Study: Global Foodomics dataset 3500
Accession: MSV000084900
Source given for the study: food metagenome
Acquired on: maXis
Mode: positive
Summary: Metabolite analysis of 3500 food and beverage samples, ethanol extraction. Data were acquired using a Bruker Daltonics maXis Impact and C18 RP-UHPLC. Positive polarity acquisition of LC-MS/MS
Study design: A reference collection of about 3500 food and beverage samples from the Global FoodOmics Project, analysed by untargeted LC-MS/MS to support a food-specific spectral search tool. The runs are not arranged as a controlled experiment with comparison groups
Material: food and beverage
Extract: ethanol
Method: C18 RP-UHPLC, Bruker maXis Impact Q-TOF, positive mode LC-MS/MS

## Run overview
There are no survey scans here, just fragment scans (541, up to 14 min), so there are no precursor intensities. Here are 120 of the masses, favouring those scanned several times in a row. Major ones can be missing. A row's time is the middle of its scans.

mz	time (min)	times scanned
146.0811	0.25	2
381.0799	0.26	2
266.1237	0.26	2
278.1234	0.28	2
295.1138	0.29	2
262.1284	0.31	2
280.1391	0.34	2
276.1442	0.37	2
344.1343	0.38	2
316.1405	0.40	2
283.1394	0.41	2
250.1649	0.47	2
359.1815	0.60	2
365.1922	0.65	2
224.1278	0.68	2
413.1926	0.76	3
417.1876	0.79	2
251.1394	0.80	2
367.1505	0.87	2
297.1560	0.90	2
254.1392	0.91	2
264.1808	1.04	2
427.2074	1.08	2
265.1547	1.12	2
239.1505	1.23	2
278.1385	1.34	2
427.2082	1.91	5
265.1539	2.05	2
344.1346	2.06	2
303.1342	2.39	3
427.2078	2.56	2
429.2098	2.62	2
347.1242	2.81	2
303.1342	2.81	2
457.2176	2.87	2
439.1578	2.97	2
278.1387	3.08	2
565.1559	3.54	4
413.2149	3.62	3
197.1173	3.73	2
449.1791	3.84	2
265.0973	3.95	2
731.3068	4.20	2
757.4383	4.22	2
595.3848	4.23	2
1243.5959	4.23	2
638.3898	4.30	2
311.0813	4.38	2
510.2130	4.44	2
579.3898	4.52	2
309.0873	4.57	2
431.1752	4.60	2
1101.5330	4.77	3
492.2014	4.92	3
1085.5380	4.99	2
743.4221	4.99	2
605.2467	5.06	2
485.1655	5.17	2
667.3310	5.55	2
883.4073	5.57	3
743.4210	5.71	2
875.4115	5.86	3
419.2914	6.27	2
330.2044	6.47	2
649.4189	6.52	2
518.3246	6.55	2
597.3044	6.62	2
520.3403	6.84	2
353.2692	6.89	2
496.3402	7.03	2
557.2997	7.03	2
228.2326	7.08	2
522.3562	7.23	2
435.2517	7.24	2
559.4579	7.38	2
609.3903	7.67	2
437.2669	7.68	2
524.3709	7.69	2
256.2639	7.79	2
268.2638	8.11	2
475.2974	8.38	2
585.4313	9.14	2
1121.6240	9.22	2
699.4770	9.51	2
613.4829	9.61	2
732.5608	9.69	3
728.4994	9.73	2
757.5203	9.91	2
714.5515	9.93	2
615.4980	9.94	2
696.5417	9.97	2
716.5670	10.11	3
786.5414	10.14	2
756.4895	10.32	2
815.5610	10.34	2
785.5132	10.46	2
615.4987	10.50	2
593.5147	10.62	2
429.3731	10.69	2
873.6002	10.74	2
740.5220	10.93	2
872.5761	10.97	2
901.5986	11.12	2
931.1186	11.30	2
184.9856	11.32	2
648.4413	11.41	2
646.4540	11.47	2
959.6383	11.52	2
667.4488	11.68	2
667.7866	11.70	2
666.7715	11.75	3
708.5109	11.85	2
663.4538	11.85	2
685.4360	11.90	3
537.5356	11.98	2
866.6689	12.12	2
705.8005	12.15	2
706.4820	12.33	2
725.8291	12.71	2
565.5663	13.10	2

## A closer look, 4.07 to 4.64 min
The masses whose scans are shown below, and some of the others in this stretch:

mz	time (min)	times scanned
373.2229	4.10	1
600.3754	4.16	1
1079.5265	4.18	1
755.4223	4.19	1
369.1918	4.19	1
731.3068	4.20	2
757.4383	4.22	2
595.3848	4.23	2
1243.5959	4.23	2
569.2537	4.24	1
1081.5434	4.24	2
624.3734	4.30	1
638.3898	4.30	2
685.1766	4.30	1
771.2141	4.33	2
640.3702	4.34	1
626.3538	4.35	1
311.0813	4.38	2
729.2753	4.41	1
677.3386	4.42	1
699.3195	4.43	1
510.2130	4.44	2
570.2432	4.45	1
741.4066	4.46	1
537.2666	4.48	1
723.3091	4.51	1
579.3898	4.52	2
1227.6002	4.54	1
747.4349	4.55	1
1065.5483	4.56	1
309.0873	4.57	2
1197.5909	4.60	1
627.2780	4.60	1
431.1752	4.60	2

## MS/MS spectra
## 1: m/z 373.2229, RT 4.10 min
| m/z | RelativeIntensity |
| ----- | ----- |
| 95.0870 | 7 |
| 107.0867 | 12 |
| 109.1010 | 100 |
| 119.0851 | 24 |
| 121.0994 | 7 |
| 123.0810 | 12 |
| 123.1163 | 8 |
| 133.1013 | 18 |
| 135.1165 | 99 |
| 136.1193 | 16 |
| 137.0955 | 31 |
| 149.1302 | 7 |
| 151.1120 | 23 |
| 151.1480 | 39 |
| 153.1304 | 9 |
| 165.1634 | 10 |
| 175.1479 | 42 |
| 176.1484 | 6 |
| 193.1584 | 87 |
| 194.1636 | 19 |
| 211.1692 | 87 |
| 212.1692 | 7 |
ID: Precursor loses C6H10O5 to 211.1692, C6H12O6 to 193.1584. Fragments: 211.1692 C13H23O2+, 135.1165 C10H15+, 109.1010 C8H13+. C19H33O7+; most likely C19H32O7 as [M+H]+. No structure assigned. Likely class: Fatty Acyls.
Chance of each structure for C19H32O7 [M+H]+:
  CC1=CC(=O)CC(C)(C)C1CCC(C)OC1OC(CO)C(O)C(O)C1O: 12%
  other: 88%

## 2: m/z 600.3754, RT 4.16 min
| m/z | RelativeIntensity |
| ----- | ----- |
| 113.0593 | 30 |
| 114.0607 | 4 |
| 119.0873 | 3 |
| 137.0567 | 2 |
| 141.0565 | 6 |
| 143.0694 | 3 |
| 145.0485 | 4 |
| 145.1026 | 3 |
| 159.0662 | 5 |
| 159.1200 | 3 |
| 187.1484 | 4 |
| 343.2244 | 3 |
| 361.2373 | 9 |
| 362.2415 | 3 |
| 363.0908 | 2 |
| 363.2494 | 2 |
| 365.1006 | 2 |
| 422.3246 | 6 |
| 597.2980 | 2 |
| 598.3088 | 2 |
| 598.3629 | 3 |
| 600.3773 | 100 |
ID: Small ions: 159.0662 C8H7N4+.

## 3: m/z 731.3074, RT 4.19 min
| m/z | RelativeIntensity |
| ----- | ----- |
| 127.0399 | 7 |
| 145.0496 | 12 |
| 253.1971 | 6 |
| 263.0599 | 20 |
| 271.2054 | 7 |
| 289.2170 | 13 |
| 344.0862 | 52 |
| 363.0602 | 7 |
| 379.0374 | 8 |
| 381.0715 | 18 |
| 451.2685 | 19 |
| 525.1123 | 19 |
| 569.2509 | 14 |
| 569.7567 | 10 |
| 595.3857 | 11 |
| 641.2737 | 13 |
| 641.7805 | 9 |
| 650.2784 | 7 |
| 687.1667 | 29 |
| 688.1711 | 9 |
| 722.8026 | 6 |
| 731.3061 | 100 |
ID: Small ions: 145.0496 C6H9O4+.

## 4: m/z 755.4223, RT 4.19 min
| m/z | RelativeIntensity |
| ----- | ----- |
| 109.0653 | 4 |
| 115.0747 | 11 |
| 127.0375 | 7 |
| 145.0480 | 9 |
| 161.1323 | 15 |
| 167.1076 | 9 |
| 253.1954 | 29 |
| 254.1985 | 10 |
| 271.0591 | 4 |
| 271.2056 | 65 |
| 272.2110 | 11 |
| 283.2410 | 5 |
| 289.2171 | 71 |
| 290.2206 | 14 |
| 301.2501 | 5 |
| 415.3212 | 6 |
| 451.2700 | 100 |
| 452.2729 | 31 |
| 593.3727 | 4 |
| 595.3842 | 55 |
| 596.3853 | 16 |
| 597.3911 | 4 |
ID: Best ion formula, uncertain: C39H63O14+.

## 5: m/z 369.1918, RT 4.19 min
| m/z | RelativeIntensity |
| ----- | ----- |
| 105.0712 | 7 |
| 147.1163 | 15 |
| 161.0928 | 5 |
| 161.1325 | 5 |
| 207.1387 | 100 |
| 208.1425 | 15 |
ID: Precursor loses C6H10O5 to 207.1387. C19H29O7+; most likely C19H28O7 as [M+H]+. No structure assigned.

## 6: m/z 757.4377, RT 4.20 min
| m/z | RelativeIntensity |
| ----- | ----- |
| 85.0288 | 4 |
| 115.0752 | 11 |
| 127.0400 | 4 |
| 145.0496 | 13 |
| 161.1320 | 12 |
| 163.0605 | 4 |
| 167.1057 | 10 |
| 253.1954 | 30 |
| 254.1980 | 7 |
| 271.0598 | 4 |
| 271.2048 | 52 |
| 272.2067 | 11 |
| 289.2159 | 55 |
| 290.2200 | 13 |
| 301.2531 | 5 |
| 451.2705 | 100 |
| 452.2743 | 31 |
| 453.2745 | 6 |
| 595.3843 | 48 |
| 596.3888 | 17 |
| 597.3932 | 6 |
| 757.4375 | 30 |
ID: Precursor loses C6H10O5 to 595.3843. Tentatively CC1CCC2(OC1)OC1CC3C4CC(OC5OC(CO)C(OC6OC(CO)C(O)C(O)C6O)C(O)C5O)C5CC(O)CCC5(C)C4CCC3(C)C1C2C or a related isomer (C39H64O14, [M+H]+). Likely class: Steroids and steroid derivatives.

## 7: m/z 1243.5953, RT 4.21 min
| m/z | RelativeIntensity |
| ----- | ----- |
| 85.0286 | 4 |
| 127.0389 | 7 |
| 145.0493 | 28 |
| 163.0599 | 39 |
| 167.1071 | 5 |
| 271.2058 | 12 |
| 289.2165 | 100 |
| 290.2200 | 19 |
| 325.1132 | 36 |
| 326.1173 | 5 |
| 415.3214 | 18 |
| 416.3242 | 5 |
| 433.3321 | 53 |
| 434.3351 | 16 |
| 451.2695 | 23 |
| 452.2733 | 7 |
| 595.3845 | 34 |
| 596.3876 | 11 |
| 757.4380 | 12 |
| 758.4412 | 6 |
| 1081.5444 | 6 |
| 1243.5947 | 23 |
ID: Fragments: 451.2695 C25H39O7+, 433.3321 C27H45O4+, 325.1132 C12H21O10+, 289.2165 C19H29O2+, 163.0599 C6H11O5+, 145.0493 C6H9O4+. Tentatively CC1CCC2(OC1)OC1CC3C4CCC5CC(OC6OC(CO)C(O)C(OC7OC(CO)C(OC8OC(CO)C(O)C(OC9OC(CO)C(O)C(O)C9O)C8OC8OC(CO)C(O)C(O)C8O)C(O)C7O)C6O)C(O)CC5(C)C4CCC3(C)C1C2C or a related isomer (C57H94O29, [M+H]+).

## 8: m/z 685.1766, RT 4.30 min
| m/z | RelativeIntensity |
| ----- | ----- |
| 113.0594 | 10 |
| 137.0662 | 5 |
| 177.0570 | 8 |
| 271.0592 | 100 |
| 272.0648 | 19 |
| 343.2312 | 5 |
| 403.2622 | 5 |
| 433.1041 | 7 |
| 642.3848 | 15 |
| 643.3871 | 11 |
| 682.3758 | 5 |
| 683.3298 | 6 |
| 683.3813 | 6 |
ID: C33H33O16+; most likely C33H32O16 as [M+H]+. No structure assigned. Likely class: Flavonoids. A better scan would help confirm this.

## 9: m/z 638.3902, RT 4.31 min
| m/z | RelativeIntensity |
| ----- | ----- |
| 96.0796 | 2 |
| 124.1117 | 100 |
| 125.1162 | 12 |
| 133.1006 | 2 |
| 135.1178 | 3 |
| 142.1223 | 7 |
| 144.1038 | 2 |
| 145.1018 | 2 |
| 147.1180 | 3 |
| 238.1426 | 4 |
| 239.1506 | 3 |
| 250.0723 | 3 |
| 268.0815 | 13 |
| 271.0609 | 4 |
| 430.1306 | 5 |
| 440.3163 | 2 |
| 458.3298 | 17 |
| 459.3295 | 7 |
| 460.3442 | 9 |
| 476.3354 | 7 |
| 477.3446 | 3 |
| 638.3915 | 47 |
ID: Small ions: 142.1223 C8H16NO+, 124.1117 C8H14N+.

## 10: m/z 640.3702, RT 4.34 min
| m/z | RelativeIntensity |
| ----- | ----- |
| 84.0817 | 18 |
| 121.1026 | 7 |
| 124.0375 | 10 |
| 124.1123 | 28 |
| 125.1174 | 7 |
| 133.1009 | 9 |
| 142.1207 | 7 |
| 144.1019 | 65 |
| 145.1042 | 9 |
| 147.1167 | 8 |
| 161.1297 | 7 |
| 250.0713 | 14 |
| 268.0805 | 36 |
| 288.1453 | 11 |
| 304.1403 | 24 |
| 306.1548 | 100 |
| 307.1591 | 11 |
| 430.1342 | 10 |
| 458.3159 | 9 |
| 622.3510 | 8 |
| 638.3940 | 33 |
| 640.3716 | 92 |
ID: Small ions: 147.1167 C11H15+, 144.1019 C7H14NO2+, 133.1009 C10H13+, 124.1123 C8H14N+.

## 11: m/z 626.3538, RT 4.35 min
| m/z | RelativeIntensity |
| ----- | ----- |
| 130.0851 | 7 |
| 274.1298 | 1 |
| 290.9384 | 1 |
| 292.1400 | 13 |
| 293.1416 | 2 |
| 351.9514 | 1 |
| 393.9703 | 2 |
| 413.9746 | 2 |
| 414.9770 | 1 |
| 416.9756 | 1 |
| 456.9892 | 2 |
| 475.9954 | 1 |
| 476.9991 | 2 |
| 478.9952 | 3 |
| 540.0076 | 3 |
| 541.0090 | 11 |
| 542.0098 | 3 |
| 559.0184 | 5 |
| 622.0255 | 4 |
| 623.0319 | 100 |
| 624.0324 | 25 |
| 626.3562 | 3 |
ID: Best ion formula, uncertain: C33H48N5O7+. A better scan would help confirm this. Much of the strong signal is not assigned to this ion.

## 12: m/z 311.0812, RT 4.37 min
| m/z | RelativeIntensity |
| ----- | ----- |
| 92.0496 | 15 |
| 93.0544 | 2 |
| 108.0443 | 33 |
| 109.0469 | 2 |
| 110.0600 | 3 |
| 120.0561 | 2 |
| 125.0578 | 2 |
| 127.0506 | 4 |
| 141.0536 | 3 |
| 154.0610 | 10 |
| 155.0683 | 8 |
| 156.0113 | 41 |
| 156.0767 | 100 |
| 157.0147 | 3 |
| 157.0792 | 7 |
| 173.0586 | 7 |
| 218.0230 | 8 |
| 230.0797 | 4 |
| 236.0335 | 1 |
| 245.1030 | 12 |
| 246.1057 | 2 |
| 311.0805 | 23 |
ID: Likely Sulfadimethoxine, COc1cc(NS(=O)(=O)c2ccc(N)cc2)nc(OC)n1 (C12H14N4O4S, [M+H]+). Likely class: Benzene and substituted derivatives.
Chance of each structure for C12H14N4O4S [M+H]+:
  Sulfadimethoxine, COc1cc(NS(=O)(=O)c2ccc(N)cc2)nc(OC)n1: 79%
  sulphamoprine, COc1cc(OC)nc(NS(=O)(=O)c2ccc(N)cc2)n1: 9%
  Sulfadoxine, COc1ncnc(NS(=O)(=O)c2ccc(N)cc2)c1OC: 5%
  other: 7%

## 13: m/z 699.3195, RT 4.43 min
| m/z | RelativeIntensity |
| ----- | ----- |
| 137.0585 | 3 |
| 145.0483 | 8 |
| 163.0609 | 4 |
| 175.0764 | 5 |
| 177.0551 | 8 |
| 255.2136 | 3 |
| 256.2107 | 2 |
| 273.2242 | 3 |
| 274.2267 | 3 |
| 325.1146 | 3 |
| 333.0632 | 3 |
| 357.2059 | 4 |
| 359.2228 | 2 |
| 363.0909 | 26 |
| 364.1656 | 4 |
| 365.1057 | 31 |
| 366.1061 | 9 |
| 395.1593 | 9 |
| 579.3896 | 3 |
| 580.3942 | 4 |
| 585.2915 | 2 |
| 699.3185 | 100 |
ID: Assigned product ions: 585.2915 C29H45O12+, 365.1057 C12H22NaO11+, 359.2228 C22H31O4+, 357.2059 C22H29O4+, 177.0551 C10H9O3+, 163.0609 C6H11O5+. Best ion formula, uncertain: C32H52NaO15+.

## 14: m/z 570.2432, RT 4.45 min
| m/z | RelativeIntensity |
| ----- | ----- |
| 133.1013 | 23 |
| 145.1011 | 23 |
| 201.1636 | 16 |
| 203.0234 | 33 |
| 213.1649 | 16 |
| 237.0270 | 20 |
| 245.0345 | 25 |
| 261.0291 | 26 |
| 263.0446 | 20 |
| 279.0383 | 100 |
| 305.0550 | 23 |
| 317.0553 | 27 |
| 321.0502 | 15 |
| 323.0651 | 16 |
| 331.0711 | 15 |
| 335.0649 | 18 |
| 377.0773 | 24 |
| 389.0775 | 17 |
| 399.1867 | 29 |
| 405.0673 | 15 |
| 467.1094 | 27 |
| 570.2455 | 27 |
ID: Small ions: 145.1011 C11H13+, 133.1013 C10H13+.

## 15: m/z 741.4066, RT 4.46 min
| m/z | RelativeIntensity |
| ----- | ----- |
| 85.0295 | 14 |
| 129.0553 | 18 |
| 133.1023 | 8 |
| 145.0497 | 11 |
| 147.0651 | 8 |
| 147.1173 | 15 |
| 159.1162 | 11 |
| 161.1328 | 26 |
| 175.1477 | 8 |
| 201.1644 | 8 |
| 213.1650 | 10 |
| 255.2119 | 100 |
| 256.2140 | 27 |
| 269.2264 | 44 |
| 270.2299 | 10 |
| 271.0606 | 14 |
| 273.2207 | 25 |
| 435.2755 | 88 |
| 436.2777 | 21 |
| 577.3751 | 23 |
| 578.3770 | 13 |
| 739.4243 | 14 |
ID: Small ions: 161.1328 C12H17+, 159.1162 C12H15+, 147.1173 C11H15+, 147.0651 C6H11O4+, 145.0497 C6H9O4+.

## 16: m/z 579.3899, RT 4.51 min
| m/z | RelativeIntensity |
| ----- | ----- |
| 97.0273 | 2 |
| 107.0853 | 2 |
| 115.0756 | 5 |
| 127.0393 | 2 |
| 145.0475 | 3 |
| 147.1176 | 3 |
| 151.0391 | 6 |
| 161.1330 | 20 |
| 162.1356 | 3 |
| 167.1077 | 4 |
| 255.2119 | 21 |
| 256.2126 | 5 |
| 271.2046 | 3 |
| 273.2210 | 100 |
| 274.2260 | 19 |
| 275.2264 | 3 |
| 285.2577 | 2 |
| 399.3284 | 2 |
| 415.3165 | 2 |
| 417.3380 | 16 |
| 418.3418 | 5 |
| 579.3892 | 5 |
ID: Precursor loses C6H10O5 to 417.3380. [M+H]+ of C33H54O8; probably Timosaponin a1, CC1CCC2(OC1)OC1CC3C4CCC5CC(OC6OC(CO)C(O)C(O)C6O)CCC5(C)C4CCC3(C)C1C2C or a near isomer.
Chance of each structure:
  Timosaponin a1, CC1CCC2(OC1)OC1CC3C4CCC5CC(OC6OC(CO)C(O)C(O)C6O)CCC5(C)C4CCC3(C)C1C2C as [M+H]+: 20%
  Asparagoside B, CC(CCC1(O)OC2CC3C4CCC5CC(O)CCC5(C)C4CCC3(C)C2C1C)COC1OC(CO)C(O)C(O)C1O as [M+H-H2O]+: 7%
  other: 73%

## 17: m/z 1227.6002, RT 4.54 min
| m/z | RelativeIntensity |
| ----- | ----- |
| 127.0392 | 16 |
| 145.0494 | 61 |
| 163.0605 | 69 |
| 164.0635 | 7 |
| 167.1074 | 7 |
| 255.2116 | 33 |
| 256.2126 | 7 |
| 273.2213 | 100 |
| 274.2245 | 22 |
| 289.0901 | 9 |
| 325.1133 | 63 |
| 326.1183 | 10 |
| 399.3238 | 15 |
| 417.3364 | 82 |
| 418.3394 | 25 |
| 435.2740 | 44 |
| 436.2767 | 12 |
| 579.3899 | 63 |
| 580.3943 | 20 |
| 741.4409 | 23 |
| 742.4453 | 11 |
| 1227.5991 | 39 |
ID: Tentatively CC(CCC1(O)OC2CC3C4CCC5CC(OC6OC(CO)C(OC7OC(CO)C(O)C(OC8OC(CO)C(O)C(O)C8O)C7OC7OC(CO)C(O)C(O)C7O)C(O)C6O)CCC5(C)C4CCC3(C)C2C1C)COC1OC(CO)C(O)C(O)C1O or a related isomer (C57H96O29, [M+H-H2O]+).

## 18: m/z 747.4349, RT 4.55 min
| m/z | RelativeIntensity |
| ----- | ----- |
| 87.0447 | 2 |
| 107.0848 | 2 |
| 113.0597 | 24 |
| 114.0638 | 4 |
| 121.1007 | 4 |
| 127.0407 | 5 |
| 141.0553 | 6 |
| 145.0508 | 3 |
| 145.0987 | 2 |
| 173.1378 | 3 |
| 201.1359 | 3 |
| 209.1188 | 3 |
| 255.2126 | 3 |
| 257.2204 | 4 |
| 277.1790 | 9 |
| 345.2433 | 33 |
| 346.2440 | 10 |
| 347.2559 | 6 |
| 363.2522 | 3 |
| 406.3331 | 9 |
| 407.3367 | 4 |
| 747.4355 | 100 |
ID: Small ions: 145.0508 C7H5N4+, 121.1007 C9H13+, 113.0597 C6H9O2+, 87.0447 C4H7O2+.

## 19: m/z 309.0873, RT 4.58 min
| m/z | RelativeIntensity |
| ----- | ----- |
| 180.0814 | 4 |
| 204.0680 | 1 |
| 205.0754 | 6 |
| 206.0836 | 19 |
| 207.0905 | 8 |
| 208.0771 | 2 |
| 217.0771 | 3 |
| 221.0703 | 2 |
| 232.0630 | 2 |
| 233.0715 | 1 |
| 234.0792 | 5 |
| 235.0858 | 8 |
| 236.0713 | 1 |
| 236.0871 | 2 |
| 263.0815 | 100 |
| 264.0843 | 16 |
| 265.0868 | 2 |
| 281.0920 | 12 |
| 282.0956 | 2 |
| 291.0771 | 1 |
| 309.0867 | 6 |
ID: Precursor loses CO to 281.0920, CH2O2 to 263.0815. Likely Flazin, O=C(O)c1cc2c([nH]c3ccccc32)c(-c2ccc(CO)o2)n1 (C17H12N2O4, [M+H]+).
Chance of each structure for C17H12N2O4 [M+H]+:
  Flazin, O=C(O)c1cc2c([nH]c3ccccc32)c(-c2ccc(CO)o2)n1: 81%
  other: 19%

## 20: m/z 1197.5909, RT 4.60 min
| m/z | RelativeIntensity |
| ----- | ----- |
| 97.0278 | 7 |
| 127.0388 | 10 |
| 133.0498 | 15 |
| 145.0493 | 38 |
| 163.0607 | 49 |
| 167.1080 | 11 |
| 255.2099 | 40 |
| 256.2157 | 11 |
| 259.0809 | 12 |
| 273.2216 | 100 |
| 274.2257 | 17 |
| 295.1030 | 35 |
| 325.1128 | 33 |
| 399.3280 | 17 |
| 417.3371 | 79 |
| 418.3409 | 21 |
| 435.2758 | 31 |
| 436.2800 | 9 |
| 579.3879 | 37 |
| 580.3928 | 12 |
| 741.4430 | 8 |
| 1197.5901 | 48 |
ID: Tentatively CC1CCC2(OC1)OC1CC3C4CCC5CC(OC6OC(CO)C(OC7OC(CO)C(O)C(OC8OC(CO)C(O)C(OC9OCC(O)C(O)C9O)C8O)C7OC7OC(CO)C(O)C(O)C7O)C(O)C6O)CCC5(C)C4CCC3(C)C1C2C or a related isomer (C56H92O27, [M+H]+).

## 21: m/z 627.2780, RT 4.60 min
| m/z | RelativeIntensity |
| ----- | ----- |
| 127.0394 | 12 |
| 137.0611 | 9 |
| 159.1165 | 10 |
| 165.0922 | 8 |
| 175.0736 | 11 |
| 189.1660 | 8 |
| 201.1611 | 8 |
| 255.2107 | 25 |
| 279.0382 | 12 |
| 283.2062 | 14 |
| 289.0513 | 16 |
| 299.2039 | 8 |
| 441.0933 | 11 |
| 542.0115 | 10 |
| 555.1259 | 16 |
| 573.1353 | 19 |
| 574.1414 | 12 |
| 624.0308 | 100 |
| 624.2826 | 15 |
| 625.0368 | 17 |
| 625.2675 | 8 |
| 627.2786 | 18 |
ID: Small ions: 159.1165 C12H15+, 127.0394 C6H7O3+.

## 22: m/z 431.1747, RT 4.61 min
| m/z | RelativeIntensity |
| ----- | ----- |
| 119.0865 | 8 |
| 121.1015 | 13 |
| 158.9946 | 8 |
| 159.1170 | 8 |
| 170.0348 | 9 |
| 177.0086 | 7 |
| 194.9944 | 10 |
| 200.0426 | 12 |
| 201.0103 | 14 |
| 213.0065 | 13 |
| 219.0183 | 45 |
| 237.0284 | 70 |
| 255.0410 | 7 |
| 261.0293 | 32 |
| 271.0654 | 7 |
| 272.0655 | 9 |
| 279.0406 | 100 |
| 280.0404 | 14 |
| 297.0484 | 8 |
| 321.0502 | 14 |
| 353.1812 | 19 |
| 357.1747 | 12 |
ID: Precursor loses C2H2O3 to 357.1747. Small ions: 159.1170 C12H15+, 121.1015 C9H13+.

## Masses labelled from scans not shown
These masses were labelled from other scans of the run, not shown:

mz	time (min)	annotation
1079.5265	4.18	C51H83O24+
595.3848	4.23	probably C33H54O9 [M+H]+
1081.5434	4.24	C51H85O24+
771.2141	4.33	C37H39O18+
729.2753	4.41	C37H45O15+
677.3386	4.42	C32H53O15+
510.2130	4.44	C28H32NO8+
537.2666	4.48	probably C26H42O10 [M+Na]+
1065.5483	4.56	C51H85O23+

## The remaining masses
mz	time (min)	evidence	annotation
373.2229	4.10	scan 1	probably C19H32O7 [M+H]+
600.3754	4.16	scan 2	not assigned
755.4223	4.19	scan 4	tentatively C39H63O14+
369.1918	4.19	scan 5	probably C19H28O7 [M+H]+
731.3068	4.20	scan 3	not assigned
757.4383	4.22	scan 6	tentatively CC1CCC2(OC1)OC1CC3C4CC(OC5OC(CO)C(OC6OC(CO)C(O)C(O)C6O)C(O)C5O)C5CC(O)CCC5(C)C4CCC3(C)C1C2C or an isomer, C39H64O14 [M+H]+
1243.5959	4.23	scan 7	tentatively CC1CCC2(OC1)OC1CC3C4CCC5CC(OC6OC(CO)C(O)C(OC7OC(CO)C(OC8OC(CO)C(O)C(OC9OC(CO)C(O)C(O)C9O)C8OC8OC(CO)C(O)C(O)C8O)C(O)C7O)C6O)C(O)CC5(C)C4CCC3(C)C1C2C or an isomer, C57H94O29 [M+H]+
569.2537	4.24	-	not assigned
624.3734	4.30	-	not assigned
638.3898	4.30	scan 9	not assigned
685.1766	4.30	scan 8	probably C33H32O16 [M+H]+
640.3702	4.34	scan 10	not assigned
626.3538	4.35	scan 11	tentatively C33H48N5O7+ (the spectrum may be mixed)
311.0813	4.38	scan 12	likely Sulfadimethoxine, C12H14N4O4S [M+H]+, often an added standard
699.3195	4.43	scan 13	tentatively C32H52NaO15+
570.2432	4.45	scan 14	not assigned
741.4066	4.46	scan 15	not assigned
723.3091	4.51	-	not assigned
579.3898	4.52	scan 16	likely Timosaponin a1 or an isomer, C33H54O8 [M+H]+
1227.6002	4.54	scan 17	tentatively CC(CCC1(O)OC2CC3C4CCC5CC(OC6OC(CO)C(OC7OC(CO)C(O)C(OC8OC(CO)C(O)C(O)C8O)C7OC7OC(CO)C(O)C(O)C7O)C(O)C6O)CCC5(C)C4CCC3(C)C2C1C)COC1OC(CO)C(O)C(O)C1O or an isomer, C57H96O29 [M+H-H2O]+
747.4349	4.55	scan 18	not assigned
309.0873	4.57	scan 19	likely Flazin, C17H12N2O4 [M+H]+
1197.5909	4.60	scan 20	tentatively CC1CCC2(OC1)OC1CC3C4CCC5CC(OC6OC(CO)C(OC7OC(CO)C(O)C(OC8OC(CO)C(O)C(OC9OCC(O)C(O)C9O)C8O)C7OC7OC(CO)C(O)C(O)C7O)C(O)C6O)CCC5(C)C4CCC3(C)C1C2C or an isomer, C56H92O27 [M+H]+
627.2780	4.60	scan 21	not assigned
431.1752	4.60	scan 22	not assigned